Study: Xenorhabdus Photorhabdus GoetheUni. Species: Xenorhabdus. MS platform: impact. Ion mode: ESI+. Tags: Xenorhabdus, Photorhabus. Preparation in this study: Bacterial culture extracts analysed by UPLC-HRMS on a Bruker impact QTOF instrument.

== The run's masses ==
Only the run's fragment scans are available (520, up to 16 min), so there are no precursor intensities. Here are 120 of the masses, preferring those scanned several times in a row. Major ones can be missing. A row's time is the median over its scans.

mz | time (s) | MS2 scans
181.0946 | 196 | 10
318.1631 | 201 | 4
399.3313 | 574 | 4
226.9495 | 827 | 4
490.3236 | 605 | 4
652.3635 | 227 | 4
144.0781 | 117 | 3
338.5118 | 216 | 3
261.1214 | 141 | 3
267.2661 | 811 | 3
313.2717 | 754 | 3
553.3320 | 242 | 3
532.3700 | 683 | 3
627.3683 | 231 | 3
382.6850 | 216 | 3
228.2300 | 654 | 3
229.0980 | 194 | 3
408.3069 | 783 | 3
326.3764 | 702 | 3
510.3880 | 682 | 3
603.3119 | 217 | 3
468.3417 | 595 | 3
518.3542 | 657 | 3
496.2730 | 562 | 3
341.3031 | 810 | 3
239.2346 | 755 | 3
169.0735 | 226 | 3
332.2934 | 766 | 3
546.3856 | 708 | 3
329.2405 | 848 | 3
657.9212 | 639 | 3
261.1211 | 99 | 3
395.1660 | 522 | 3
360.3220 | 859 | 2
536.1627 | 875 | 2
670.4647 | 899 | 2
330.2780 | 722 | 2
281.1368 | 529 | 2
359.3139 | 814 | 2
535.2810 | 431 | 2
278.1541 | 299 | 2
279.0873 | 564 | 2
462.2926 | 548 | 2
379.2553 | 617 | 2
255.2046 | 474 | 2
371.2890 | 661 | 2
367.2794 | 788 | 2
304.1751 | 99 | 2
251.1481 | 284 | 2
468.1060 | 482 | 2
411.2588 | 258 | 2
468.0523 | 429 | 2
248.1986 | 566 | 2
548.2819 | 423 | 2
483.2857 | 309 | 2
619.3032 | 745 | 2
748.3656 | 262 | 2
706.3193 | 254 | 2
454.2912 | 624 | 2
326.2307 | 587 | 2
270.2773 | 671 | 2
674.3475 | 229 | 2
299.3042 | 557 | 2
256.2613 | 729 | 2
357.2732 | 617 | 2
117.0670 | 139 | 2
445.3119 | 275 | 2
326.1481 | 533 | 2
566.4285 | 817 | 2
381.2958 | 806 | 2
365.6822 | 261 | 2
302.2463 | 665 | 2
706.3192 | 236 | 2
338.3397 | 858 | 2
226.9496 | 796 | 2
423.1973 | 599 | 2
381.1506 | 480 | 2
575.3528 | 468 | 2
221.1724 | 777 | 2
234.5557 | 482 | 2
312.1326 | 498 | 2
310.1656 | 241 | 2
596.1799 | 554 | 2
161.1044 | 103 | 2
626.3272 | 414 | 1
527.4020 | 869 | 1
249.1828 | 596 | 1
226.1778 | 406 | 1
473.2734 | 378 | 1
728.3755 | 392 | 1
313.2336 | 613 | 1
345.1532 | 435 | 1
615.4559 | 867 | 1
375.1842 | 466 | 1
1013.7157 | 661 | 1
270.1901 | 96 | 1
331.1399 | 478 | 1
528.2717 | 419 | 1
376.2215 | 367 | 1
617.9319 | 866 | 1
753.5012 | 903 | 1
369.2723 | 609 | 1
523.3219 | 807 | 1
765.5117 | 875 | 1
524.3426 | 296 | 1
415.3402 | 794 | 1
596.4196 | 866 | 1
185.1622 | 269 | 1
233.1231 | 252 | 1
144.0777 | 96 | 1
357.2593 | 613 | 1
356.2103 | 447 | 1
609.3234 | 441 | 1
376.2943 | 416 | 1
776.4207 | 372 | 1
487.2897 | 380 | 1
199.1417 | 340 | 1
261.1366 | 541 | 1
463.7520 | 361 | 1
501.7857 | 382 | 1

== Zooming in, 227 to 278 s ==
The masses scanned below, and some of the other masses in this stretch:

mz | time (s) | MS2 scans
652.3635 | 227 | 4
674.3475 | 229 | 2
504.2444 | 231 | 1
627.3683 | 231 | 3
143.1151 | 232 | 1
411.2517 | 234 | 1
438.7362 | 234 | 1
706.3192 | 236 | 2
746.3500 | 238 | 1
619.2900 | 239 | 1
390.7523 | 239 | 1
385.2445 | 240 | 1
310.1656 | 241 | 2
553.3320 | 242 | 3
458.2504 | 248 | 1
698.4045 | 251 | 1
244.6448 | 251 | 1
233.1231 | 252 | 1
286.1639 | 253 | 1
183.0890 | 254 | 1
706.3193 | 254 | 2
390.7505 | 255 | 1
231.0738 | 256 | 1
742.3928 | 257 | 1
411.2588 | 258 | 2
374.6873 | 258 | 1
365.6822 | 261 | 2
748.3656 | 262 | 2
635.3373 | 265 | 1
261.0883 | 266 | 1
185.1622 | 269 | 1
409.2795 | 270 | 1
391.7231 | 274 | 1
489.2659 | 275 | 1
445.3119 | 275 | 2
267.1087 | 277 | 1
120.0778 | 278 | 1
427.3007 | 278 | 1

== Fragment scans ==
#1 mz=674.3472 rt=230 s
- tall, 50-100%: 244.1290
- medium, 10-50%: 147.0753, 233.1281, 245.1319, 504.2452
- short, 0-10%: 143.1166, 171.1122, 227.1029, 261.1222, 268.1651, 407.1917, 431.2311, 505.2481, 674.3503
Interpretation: Fragments: 504.2452 C29H34N3O5+, 244.1290 C11H14N7+. Tentatively CC(N)C(=O)NC(C(=O)N1CCCC1C(=O)NC(Cc1ccc(O)cc1)C(=O)N1CCCC1C(=O)NC(CCC(N)=O)C(=O)O)C(C)C or a related isomer (C32H47N7O9, [M+H]+). Confidence 0.51.

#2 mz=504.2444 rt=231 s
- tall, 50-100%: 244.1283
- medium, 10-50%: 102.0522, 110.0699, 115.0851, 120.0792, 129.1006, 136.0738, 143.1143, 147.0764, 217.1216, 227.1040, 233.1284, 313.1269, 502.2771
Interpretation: C24H34N5O7+; most likely C24H33N5O7 as [M+H]+. No structure assigned. A better scan would help confirm this. Confidence 0.82.
Chance of each structure for C24H33N5O7 [M+H]+: NC(=O)CCC(NC(=O)C1CCCN1C(=O)C(Cc1ccc(O)cc1)NC(=O)C1CCCN1)C(=O)O (in silico), p=0.17 | something else, p=0.83

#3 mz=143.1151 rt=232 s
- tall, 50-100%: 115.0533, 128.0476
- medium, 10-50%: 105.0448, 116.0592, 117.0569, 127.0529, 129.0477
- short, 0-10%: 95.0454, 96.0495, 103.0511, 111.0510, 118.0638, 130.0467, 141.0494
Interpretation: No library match. No formula scored well.

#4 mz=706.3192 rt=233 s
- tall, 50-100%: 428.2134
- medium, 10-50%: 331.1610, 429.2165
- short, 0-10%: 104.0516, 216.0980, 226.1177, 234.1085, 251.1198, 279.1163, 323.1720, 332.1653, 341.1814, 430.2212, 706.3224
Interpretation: Peaks explained: 251.1198 C13H19N2OS+, 234.1085 C9H12N7O+. C32H48N7O9S+; most likely C32H47N7O9S as [M+H]+. No structure assigned. Confidence 0.94. Likely class: Polypeptides.
Chance of each structure for C32H47N7O9S [M+H]+: CSCCC(N)C(=O)NC(Cc1ccccc1)C(=O)N1CCCC1C(=O)N1CCCC1C(=O)NC(CCC(N)=O)C(=O)NC(CO)C(=O)O (in silico), p=0.19 | something else, p=0.81

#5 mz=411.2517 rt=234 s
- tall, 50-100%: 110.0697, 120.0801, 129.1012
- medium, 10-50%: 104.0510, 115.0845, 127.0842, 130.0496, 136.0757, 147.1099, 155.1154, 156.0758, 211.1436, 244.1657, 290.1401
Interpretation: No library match. No formula scored well. By mass alone: 130.0496 C5H8NO3+, 120.0801 C8H10N+, 110.0697 C5H8N3+. Often a marker: 120.0801 (phenylalanine immonium), 110.0697 (histidine immonium); isomers are possible.

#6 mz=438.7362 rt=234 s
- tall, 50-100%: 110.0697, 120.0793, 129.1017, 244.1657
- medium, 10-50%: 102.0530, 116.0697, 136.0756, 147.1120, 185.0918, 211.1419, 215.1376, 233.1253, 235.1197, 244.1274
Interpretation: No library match. No formula scored well. By mass alone: 129.1017 C6H13N2O+, 120.0793 C8H10N+, 116.0697 C5H10NO2+, 110.0697 C5H8N3+. Often a marker: 120.0793 (phenylalanine immonium), 110.0697 (histidine immonium); isomers are possible.

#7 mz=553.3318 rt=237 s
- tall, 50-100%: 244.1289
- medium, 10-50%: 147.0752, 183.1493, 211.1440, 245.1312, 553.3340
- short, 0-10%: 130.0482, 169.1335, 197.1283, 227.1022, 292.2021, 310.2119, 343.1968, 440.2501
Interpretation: Peaks explained: 227.1022 C11H11N6+, 147.0752 C5H11N2O3+. Tentatively CC(C)CC(N)C(=O)N1CCCC1C(=O)NC(C(=O)N1CCCC1C(=O)NC(CCC(N)=O)C(=O)O)C(C)C or a related isomer (C26H44N6O7, [M+H]+). Confidence 0.54.

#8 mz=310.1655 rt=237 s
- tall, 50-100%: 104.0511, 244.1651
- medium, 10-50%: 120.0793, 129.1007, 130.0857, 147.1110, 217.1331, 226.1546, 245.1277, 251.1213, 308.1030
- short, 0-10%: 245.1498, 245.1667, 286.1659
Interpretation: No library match. No formula scored well. By mass alone: 130.0857 C6H12NO2+, 120.0793 C8H10N+. Often a marker: 120.0793 (phenylalanine immonium); isomers are possible.

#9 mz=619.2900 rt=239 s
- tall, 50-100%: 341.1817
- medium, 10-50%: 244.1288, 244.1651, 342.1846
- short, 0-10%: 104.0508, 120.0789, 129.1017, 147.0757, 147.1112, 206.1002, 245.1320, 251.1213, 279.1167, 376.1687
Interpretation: Fragment formulas: 376.1687 C24H26NOS+, 147.0757 C5H11N2O3+. C29H43N6O7S+; most likely C29H42N6O7S as [M+H]+. No structure assigned. Confidence 0.94. Likely class: Polypeptides.
Chance of each structure for C29H42N6O7S [M+H]+: CSCCC(N)C(=O)NC(Cc1ccccc1)C(=O)N1CCCC1C(=O)N1CCCC1C(=O)NC(CCC(N)=O)C(=O)O (in silico), p=0.22 | something else, p=0.78

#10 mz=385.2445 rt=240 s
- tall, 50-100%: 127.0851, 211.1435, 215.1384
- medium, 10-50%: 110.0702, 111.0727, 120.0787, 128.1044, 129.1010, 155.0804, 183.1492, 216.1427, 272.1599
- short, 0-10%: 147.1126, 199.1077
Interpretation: C18H33N4O5+; most likely C18H32N4O5 as [M+H]+. No structure assigned. Confidence 0.93. Likely class: Polypeptides.

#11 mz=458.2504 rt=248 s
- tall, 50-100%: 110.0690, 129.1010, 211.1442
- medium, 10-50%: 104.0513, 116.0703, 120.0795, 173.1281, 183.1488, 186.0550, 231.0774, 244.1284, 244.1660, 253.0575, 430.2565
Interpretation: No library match. No formula scored well. By mass alone: 120.0795 C8H10N+, 116.0703 C5H10NO2+. Often a marker: 120.0795 (phenylalanine immonium); isomers are possible.

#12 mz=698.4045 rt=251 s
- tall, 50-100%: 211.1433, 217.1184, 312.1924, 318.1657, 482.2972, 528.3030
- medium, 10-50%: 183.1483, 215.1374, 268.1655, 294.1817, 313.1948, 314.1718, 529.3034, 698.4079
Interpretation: Peaks explained: 312.1924 C20H26NO2+, 217.1184 C10H13N6+, 211.1433 C11H19N2O2+. C32H56N7O10+; most likely C32H55N7O10 as [M+H]+. No structure assigned. Confidence 0.98. Likely class: Polypeptides.

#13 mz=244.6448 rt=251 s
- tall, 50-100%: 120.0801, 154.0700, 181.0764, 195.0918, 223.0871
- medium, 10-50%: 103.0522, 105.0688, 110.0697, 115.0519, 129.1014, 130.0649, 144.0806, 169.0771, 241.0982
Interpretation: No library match. No formula scored well.

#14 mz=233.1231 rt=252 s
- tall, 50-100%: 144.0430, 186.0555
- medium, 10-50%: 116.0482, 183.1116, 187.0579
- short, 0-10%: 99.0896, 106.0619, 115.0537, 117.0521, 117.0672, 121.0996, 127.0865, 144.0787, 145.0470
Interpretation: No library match. No formula scored well.

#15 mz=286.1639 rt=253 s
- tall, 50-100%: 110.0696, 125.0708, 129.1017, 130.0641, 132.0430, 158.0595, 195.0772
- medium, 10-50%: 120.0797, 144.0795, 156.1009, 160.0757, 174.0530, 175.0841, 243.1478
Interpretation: Best ion formula, uncertain: C15H20N5O+. A better scan would help confirm this. Confidence 0.85.

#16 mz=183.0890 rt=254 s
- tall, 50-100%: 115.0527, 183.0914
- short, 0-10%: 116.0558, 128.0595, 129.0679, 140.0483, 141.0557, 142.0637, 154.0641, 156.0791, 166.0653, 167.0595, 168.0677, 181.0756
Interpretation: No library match. No formula scored well. By mass alone: 142.0637 C10H8N+, 115.0527 C9H7+.

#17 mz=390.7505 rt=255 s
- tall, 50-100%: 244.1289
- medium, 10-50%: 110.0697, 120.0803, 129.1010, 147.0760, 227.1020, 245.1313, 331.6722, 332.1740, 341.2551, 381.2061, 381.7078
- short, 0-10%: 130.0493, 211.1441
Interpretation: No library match. No formula scored well. By mass alone: 130.0493 C5H8NO3+, 120.0803 C8H10N+, 110.0697 C5H8N3+.

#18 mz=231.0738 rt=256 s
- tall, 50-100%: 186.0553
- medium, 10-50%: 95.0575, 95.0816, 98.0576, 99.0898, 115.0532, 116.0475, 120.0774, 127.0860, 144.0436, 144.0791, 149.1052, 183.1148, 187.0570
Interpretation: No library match. No formula scored well. By mass alone: 144.0791 C10H10N+, 127.0860 C6H11N2O+, 116.0475 C8H6N+, 115.0532 C9H7+.

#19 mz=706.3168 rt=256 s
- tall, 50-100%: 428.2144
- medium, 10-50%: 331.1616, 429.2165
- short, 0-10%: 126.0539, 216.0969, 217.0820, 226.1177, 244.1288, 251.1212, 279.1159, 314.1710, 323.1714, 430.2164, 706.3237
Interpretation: C32H48N7O9S+; most likely C32H47N7O9S as [M+H]+. No structure assigned. Confidence 0.94. Likely class: Polypeptides.
Chance of each structure for C32H47N7O9S [M+H]+: CSCCC(N)C(=O)NC(Cc1ccccc1)C(=O)N1CCCC1C(=O)N1CCCC1C(=O)NC(CCC(N)=O)C(=O)NC(CO)C(=O)O (in silico), p=0.19 | something else, p=0.81

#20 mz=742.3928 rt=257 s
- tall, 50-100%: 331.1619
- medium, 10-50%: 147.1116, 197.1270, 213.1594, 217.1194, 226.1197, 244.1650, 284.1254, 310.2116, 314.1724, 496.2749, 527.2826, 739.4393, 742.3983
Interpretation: C33H56N7O12+; most likely C33H55N7O12 as [M+H]+. No structure assigned. A better scan would help confirm this. Confidence 0.88.
Chance of each structure for C33H55N7O12 [M+H]+: CCC(C)C(NC(=O)C(CCC(=O)O)NC(=O)CNC(=O)C1CCCN1C(=O)C(N)C(C)C)C(=O)NC(C(=O)NC(CCC(=O)O)C(=O)O)C(C)C, p=0.24 | something else, p=0.76

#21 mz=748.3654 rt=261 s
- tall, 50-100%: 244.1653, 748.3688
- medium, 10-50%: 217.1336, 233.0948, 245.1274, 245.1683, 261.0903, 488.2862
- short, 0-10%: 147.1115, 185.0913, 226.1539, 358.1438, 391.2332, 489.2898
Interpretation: Level 4: C41H46FN9O4 | [M+H]+.

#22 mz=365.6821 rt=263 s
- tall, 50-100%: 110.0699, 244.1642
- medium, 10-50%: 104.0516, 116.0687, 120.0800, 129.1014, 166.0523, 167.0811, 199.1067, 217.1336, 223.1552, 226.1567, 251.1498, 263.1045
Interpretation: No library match. No formula scored well. By mass alone: 129.1014 C6H13N2O+, 120.0800 C8H10N+, 116.0687 C5H10NO2+, 110.0699 C5H8N3+. Often a marker: 120.0800 (phenylalanine immonium), 110.0699 (histidine immonium); isomers are possible.

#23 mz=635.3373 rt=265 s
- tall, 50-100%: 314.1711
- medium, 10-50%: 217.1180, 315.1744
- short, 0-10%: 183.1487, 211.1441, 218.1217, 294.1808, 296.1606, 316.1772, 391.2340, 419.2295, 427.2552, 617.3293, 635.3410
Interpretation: C30H47N6O9+; most likely C30H46N6O9 as [M+H]+. No structure assigned. Confidence 0.92.
Chance of each structure for C30H46N6O9 [M+H]+: CC(C)CC(NC(=O)C1CCCN1C(=O)C1CCC(=O)N1)C(=O)N1CCCC1C(=O)N1CCCC1C(=O)NC(C(=O)O)C(C)O (in silico), p=0.13 | CCC(C)C(NC(=O)C1CCCN1C(=O)C1CCC(=O)N1)C(=O)N1CCCC1C(=O)N1CCCC1C(=O)NC(C(=O)O)C(C)O (in silico), p=0.03 | something else, p=0.84

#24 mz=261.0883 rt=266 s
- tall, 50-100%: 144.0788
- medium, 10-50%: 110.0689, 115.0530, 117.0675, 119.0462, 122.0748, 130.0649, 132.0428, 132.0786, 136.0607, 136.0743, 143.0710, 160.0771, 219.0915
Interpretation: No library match. No formula scored well. By mass alone: 144.0788 C10H10N+, 130.0649 C9H8N+, 115.0530 C9H7+. Often a marker: 130.0649 (indole methylene); isomers are possible.

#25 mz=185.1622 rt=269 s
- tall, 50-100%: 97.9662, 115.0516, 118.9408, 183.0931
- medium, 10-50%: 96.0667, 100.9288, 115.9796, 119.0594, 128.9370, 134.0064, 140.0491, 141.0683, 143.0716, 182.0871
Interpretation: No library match. No formula scored well.

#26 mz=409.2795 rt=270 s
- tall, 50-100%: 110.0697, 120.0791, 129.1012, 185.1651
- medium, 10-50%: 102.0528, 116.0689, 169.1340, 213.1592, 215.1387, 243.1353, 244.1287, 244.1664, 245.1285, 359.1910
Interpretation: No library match. No formula scored well. By mass alone: 129.1012 C6H13N2O+, 120.0791 C8H10N+, 116.0689 C5H10NO2+, 110.0697 C5H8N3+. Often a marker: 120.0791 (phenylalanine immonium), 110.0697 (histidine immonium); isomers are possible.

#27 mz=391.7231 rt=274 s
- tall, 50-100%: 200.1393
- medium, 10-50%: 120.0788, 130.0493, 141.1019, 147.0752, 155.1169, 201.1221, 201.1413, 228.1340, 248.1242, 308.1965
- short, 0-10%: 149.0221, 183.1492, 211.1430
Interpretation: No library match. No formula scored well. By mass alone: 155.1169 C8H15N2O+, 141.1019 C7H13N2O+, 130.0493 C5H8NO3+, 120.0788 C8H10N+.

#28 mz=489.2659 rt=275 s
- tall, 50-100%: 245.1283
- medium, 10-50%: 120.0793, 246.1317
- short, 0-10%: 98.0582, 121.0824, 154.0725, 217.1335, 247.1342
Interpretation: Best ion formula, uncertain: C25H37N4O6+. A better scan would help confirm this.

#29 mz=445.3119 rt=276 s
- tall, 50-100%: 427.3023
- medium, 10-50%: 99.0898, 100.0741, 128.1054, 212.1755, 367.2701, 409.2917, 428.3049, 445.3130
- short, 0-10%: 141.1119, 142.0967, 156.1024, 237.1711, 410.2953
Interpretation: Composition C20H41N6O5+; not identified further. Another ion of the same compound would help confirm this.

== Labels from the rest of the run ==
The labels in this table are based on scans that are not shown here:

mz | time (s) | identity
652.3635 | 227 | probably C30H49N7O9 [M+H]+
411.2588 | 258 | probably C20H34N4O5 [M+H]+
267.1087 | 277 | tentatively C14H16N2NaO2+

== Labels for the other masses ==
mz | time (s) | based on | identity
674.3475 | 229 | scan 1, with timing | tentatively CC(N)C(=O)NC(C(=O)N1CCCC1C(=O)NC(Cc1ccc(O)cc1)C(=O)N1CCCC1C(=O)NC(CCC(N)=O)C(=O)O)C(C)C or an isomer, C32H47N7O9 [M+H]+, though it may just be [M+Na]+ of the molecule that gives 652.3635 (C30H49N7O9)
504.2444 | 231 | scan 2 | probably C24H33N5O7 [M+H]+
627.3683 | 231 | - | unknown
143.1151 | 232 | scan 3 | unknown
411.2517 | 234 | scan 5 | unknown
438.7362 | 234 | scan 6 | unknown
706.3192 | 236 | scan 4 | probably C32H47N7O9S [M+H]+
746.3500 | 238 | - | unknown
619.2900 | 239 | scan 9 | probably C29H42N6O7S [M+H]+
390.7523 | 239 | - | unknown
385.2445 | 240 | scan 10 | probably C18H32N4O5 [M+H]+
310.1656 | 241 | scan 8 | unknown
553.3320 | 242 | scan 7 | tentatively CC(C)CC(N)C(=O)N1CCCC1C(=O)NC(C(=O)N1CCCC1C(=O)NC(CCC(N)=O)C(=O)O)C(C)C or an isomer, C26H44N6O7 [M+H]+
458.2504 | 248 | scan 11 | unknown
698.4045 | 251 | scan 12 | probably C32H55N7O10 [M+H]+
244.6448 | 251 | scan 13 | unknown
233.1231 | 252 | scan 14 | unknown
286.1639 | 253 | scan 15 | tentatively C15H20N5O+
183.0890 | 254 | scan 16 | unknown
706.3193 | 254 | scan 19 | probably C32H47N7O9S [M+H]+
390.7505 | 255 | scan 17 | unknown
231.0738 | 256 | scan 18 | unknown
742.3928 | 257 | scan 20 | probably C33H55N7O12 [M+H]+
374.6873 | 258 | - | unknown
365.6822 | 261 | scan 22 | unknown
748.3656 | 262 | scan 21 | probably C41H46FN9O4 [M+H]+
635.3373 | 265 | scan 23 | probably C30H46N6O9 [M+H]+
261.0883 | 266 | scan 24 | unknown
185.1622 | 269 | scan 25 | unknown
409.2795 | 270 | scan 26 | unknown
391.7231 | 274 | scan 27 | unknown
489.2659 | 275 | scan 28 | tentatively C25H37N4O6+
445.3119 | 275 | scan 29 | probably C20H41N6O5+
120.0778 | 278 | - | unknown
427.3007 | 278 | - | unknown